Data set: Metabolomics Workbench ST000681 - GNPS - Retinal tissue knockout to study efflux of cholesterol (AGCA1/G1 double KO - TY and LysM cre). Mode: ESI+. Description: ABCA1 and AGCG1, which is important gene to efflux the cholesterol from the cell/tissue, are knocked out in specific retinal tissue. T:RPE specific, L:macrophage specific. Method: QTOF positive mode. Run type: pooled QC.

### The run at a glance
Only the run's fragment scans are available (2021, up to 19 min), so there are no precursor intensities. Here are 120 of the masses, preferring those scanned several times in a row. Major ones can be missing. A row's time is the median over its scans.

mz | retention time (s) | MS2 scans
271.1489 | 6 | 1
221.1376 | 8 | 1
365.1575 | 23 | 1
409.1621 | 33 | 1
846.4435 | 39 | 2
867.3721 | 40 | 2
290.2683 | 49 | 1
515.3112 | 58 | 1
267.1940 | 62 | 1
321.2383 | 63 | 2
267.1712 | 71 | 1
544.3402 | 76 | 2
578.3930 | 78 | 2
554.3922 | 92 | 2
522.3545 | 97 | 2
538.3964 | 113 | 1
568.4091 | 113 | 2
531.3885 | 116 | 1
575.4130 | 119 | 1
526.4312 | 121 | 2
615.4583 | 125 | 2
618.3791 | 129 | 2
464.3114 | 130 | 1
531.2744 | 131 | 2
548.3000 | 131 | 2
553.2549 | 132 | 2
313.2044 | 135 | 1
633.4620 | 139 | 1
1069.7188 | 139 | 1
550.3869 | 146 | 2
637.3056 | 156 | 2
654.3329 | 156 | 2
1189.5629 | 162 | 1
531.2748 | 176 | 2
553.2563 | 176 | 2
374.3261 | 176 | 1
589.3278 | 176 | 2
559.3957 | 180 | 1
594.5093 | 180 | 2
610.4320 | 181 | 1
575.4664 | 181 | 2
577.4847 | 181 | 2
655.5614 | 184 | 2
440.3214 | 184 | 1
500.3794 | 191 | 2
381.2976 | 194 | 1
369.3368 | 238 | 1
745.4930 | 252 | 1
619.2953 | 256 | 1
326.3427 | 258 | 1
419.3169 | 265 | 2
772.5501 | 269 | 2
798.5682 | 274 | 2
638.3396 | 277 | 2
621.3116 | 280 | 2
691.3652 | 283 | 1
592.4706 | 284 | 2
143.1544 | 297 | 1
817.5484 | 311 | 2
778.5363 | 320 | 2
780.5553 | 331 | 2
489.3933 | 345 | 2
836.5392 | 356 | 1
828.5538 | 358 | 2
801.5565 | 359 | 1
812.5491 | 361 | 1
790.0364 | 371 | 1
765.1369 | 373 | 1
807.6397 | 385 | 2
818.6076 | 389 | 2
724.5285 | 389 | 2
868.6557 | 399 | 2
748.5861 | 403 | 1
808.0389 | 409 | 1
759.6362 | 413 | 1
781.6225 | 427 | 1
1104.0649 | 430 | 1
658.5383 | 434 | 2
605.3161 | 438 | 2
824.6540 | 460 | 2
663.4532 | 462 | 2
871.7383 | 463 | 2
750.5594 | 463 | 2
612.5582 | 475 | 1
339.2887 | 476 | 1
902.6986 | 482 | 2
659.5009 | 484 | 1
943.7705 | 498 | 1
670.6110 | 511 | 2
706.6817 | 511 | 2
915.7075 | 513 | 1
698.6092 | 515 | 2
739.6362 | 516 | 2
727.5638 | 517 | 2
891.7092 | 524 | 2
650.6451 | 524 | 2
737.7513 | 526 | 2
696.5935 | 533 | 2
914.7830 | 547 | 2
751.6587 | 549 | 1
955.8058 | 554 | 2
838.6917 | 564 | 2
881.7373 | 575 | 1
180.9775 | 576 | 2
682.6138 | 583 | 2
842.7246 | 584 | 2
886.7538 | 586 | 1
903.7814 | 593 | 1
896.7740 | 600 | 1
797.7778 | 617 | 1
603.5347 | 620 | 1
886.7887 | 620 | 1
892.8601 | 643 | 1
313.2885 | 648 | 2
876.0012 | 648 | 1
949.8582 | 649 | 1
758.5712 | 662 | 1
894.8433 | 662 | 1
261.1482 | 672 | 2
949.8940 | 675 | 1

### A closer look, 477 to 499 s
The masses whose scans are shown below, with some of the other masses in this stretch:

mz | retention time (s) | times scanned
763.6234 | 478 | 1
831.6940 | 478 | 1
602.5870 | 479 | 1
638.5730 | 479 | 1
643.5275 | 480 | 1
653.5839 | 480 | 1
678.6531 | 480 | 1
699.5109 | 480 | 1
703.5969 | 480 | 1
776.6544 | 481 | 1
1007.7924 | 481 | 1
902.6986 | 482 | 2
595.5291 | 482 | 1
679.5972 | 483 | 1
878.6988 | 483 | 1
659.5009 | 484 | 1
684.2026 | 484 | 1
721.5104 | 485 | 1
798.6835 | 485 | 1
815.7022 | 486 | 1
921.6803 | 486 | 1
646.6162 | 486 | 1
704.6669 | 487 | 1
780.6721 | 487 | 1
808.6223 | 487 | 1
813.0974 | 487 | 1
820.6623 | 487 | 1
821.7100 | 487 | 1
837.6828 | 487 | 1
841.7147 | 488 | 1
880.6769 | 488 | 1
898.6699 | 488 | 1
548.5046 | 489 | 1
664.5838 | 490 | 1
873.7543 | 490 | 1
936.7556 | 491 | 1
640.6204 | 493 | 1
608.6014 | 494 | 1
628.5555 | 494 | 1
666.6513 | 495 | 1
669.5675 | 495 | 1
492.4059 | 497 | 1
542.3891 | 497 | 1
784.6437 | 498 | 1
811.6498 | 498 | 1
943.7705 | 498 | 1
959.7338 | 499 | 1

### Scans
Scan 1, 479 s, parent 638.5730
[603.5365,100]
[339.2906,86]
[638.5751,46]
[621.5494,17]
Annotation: Level 3: DG 18:1_18:1 | C39H72O5 | [M+NH4]+.
Fragment ions: 339.2906 = C21H39O3+ | 603.5365 = C39H71O4+ | 621.5494 = C39H73O5+ | 638.5751 = C39H76NO5+ (precursor)

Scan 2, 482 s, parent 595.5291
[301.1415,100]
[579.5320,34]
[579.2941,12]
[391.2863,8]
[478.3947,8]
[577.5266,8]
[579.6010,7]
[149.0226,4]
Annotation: Best ion formula, uncertain: C37H71O5+.

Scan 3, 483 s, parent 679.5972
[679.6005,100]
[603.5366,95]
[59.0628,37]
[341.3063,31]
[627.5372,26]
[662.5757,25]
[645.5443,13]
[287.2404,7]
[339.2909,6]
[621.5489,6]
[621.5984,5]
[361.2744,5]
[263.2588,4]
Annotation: Best ion formula, uncertain: C41H79N2O5+. This ion alone may not settle the call.
Fragment ions: 341.3063 = C21H41O3+ | 361.2744 = C23H37O3+ | 603.5366 = C39H71O4+ | 621.5489 = C39H73O5+ | 662.5757 = C41H76NO5+ | 679.6005 = C41H79N2O5+ (precursor)

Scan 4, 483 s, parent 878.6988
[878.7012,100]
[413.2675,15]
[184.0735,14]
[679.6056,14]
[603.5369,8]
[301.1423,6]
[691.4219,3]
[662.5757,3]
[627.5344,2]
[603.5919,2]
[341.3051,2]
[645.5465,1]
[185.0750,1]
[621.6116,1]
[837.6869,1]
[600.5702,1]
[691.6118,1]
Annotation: [M+H]+ of PC O-44:5, C52H96NO7P (rule-based lipid annotation).
Fragment ions: 184.0735 = C5H15NO4P+ | 341.3051 = C21H41O3+ | 600.5702 = C40H74NO2+ | 603.5369 = C39H71O4+ | 627.5344 = C41H71O4+ | 679.6056 = C46H79O3+ | 691.6118 = C44H84O3P+ | 878.7012 = C52H97NO7P+ (precursor)

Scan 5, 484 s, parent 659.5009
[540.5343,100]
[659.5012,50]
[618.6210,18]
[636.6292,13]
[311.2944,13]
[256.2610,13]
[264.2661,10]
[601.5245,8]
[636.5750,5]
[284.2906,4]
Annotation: Comes out with scan 1, and together they fit one molecule, C39H72O5, as [M+NH4]+ there and [M+K]+ here. So this ion is probably C39H72KO5+.

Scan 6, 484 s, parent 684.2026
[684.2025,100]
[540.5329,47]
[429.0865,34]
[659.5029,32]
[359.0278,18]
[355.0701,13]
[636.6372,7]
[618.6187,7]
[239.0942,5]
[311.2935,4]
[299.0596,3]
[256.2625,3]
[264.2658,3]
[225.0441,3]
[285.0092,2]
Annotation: Reads as siloxane background ion. This scan alone may not settle the call.

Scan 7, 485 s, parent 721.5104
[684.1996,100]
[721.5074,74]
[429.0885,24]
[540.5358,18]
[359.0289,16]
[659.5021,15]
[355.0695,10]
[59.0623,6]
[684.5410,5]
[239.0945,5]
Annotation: Reads as siloxane background ion.

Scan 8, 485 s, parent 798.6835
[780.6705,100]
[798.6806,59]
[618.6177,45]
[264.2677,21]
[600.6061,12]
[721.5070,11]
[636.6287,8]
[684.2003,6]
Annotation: Ion C47H92NO8+, likely [M+H]+ of C47H91NO8; structure open. Class: Sphingolipids.
Fragment ions: 264.2677 = C18H34N+ | 600.6061 = C41H78NO+ | 618.6177 = C41H80NO2+ | 636.6287 = C41H82NO3+ | 780.6705 = C47H90NO7+ | 798.6806 = C47H92NO8+ (precursor)

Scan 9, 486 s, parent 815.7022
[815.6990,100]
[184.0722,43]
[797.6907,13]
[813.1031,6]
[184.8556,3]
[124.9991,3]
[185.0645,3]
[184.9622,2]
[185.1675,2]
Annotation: Fragments are those of a sphingomyelin. Mass fits SM 42:1;O2, C47H95N2O6P, as [M+H]+.
Fragment ions: 184.0722 = C5H15NO4P+ | 797.6907 = C47H94N2O5P+ | 815.6990 = C47H96N2O6P+ (precursor)

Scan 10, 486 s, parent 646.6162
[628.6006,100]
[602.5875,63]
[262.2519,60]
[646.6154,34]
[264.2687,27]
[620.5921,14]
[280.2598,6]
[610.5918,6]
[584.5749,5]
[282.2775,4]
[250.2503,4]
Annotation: Ion C42H80NO3+, likely [M+H]+ of C42H79NO3; structure open. Class: Sphingolipids.
Fragment ions: 262.2519 = C18H32N+ | 264.2687 = C18H34N+ | 282.2775 = C18H36NO+ | 584.5749 = C40H74NO+ | 602.5875 = C40H76NO2+ | 610.5918 = C42H76NO+ | 620.5921 = C40H78NO3+ | 628.6006 = C42H78NO2+ | 646.6154 = C42H80NO3+ (precursor)

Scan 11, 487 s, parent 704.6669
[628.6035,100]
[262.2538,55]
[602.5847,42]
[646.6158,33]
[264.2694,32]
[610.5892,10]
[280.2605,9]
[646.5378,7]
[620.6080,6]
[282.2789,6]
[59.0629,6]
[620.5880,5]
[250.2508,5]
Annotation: Ranked ion formulas (unconfirmed): C44H86N3O3+ 0.44.

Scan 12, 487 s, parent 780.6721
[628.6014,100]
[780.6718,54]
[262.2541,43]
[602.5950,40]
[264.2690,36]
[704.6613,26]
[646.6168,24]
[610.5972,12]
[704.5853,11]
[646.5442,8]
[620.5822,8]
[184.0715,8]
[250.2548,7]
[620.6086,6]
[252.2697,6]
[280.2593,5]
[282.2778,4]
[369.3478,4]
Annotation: Likely the lipid HexCer 41:1;O2 (C47H91NO8, [M+H-H2O]+).
Fragment ions: 252.2697 = C17H34N+ | 262.2541 = C18H32N+ | 264.2690 = C18H34N+ | 282.2778 = C18H36NO+ | 628.6014 = C42H78NO2+ | 646.6168 = C42H80NO3+ | 780.6718 = C47H90NO7+ (precursor)

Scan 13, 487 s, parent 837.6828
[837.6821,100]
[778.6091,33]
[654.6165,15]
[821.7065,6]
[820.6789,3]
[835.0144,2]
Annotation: Comes out with scan 9, and together they fit one molecule, C47H95N2O6P, as [M+H]+ there and [M+Na]+ here. [M+Na]+ of SM 42:1;O2, C47H95N2O6P.
Fragment ions: 778.6091 = C44H86NNaO6P+ | 837.6821 = C47H95N2NaO6P+ (precursor)

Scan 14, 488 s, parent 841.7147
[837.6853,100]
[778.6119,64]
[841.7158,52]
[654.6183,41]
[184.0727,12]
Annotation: Best ion formula, uncertain: C49H98N2O6P+. Much of the strong signal is not assigned to this ion.

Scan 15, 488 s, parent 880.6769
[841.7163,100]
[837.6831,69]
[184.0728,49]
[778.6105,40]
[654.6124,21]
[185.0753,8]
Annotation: Best ion formula, uncertain: C51H95NO8P+.

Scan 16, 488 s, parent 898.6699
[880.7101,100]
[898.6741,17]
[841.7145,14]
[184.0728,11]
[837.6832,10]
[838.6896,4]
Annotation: Best ion formula, uncertain: C52H94NNaO7P+. This ion alone may not settle the call. Much of the strong signal is not assigned to this ion.

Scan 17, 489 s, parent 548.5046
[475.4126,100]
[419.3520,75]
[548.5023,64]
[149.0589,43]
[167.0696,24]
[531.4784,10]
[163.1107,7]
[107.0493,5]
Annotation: Likely Irganox 1076, CCCCCCCCCCCCCCCCCCOC(=O)CCc1cc(C(C)(C)C)c(O)c(C(C)(C)C)c1 or a close isomer (C35H62O3, [M+NH4]+). Class: Fatty Acyls.
Fragment ions: 107.0493 = C7H7O+ | 149.0589 = C9H9O2+ | 163.1107 = C11H15O+ | 167.0696 = C9H11O3+ | 419.3520 = C27H47O3+ | 475.4126 = C31H55O3+ | 531.4784 = C35H63O3+ | 548.5023 = C35H66NO3+ (precursor)

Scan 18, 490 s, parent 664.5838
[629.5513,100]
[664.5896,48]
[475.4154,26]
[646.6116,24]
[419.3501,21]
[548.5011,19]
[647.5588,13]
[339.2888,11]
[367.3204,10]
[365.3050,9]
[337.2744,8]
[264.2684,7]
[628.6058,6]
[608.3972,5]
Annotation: Best ion formula, uncertain: C41H78NO5+.
Fragment ions: 264.2684 = C18H34N+ | 337.2744 = C21H37O3+ | 339.2888 = C21H39O3+ | 365.3050 = C23H41O3+ | 367.3204 = C23H43O3+ | 419.3501 = C27H47O3+ | 475.4154 = C31H55O3+ | 548.5011 = C35H66NO3+ | 629.5513 = C41H73O4+ | 647.5588 = C41H75O5+ | 664.5896 = C41H78NO5+ (precursor)

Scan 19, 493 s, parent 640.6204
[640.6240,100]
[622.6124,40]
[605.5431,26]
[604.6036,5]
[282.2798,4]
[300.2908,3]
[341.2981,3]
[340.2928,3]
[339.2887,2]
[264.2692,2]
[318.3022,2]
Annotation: A weak lead: Cer 40:0;O3, C40H81NO4, [M+H]+.
Fragment ions: 264.2692 = C18H34N+ | 282.2798 = C18H36NO+ | 300.2908 = C18H38NO2+ | 318.3022 = C18H40NO3+ | 339.2887 = C21H39O3+ | 604.6036 = C40H78NO2+ | 622.6124 = C40H80NO3+ | 640.6240 = C40H82NO4+ (precursor)

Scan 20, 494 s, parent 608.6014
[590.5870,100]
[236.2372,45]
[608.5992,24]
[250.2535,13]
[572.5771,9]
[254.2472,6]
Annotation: Composition C39H78NO3+; not identified further. Class: Sphingolipids.
Fragment ions: 236.2372 = C16H30N+ | 250.2535 = C17H32N+ | 254.2472 = C16H32NO+ | 572.5771 = C39H74NO+ | 590.5870 = C39H76NO2+ | 608.5992 = C39H78NO3+ (precursor)

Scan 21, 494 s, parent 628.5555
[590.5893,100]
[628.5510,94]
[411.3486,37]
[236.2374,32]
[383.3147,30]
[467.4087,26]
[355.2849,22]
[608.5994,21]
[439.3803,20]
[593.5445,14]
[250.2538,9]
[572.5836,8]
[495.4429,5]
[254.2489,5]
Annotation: Composition C37H74NO6+; not identified further. Class: Glycerolipids.
Fragment ions: 236.2374 = C16H30N+ | 250.2538 = C17H32N+ | 254.2489 = C16H32NO+ | 355.2849 = C21H39O4+ | 383.3147 = C23H43O4+ | 411.3486 = C25H47O4+ | 439.3803 = C27H51O4+ | 467.4087 = C29H55O4+ | 628.5510 = C37H74NO6+ (precursor)

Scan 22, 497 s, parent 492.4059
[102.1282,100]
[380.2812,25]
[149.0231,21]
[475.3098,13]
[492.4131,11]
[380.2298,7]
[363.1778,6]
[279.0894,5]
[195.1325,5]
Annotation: Ranked ion formulas (unconfirmed): C30H54NO4+ 0.66. The first would be C30H53NO4 as [M+H]+. Assuming C30H54NO4+: peaks explained: 380.2812 C22H38NO4+, 149.0231 C8H5O3+, 102.1282 C6H16N+.

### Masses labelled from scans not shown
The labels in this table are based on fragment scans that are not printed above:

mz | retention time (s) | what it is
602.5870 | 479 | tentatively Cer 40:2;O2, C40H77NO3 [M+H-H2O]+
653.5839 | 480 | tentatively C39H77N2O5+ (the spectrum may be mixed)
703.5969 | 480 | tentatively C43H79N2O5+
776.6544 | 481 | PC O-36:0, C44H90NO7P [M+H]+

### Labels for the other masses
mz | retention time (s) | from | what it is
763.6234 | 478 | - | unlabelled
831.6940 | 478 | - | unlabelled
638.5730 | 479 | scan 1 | DG 18:1_18:1, C39H72O5 [M+NH4]+
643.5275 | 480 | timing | probably [M+Na]+ of the molecule that gives 638.5730 (DG 18:1_18:1)
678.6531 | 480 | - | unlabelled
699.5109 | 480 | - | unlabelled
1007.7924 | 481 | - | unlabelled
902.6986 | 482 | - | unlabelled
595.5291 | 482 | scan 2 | tentatively C37H71O5+
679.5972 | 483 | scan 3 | tentatively C41H79N2O5+
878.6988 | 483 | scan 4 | PC O-44:5, C52H96NO7P [M+H]+
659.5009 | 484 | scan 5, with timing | probably [M+K]+ of the molecule that gives 638.5730 (DG 18:1_18:1)
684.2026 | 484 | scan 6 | probably a siloxane background ion
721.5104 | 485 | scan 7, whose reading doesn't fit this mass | unlabelled
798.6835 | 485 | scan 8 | probably C47H91NO8 [M+H]+
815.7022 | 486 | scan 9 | SM 42:1;O2, C47H95N2O6P [M+H]+
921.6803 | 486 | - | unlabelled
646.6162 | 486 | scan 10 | probably C42H79NO3 [M+H]+
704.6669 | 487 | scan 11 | unlabelled
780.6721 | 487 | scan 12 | likely HexCer 41:1;O2, C47H91NO8 [M+H-H2O]+
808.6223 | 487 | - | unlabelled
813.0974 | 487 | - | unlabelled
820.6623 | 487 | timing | probably [M+Na]+ of the molecule that gives 798.6835 (C47H91NO8)
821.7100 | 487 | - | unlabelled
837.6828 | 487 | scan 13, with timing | probably [M+Na]+ of the molecule that gives 815.7022 (SM 42:1;O2)
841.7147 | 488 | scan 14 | tentatively C49H98N2O6P+ (the spectrum may be mixed)
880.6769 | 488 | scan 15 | tentatively C51H95NO8P+
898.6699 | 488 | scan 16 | tentatively C52H94NNaO7P+ (the spectrum may be mixed)
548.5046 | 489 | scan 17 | likely Irganox 1076 or an isomer, C35H62O3 [M+NH4]+, usually a lab contaminant
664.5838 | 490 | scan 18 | tentatively C41H78NO5+
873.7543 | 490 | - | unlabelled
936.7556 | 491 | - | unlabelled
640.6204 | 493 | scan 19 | tentatively Cer 40:0;O3, C40H81NO4 [M+H]+
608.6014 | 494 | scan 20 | C39H78NO3+
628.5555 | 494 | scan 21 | C37H74NO6+
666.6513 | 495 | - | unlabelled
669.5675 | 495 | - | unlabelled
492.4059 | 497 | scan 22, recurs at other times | unlabelled (perhaps background, or a peak's tail)
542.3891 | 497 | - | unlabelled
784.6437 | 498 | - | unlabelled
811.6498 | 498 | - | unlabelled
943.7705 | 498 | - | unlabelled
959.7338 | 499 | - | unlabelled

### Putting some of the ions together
- At 479 s, 3 masses probably come from one molecule, DG 18:1_18:1 (C39H72O5): 638.5730 [M+NH4]+, 643.5275 [M+Na]+ and 659.5009 [M+K]+.
- At 485 s, 2 masses probably come from one molecule, C47H91NO8: 798.6835 [M+H]+ and 820.6623 [M+Na]+.
- At 486 s, 2 masses probably come from one molecule, SM 42:1;O2 (C47H95N2O6P): 815.7022 [M+H]+ and 837.6828 [M+Na]+.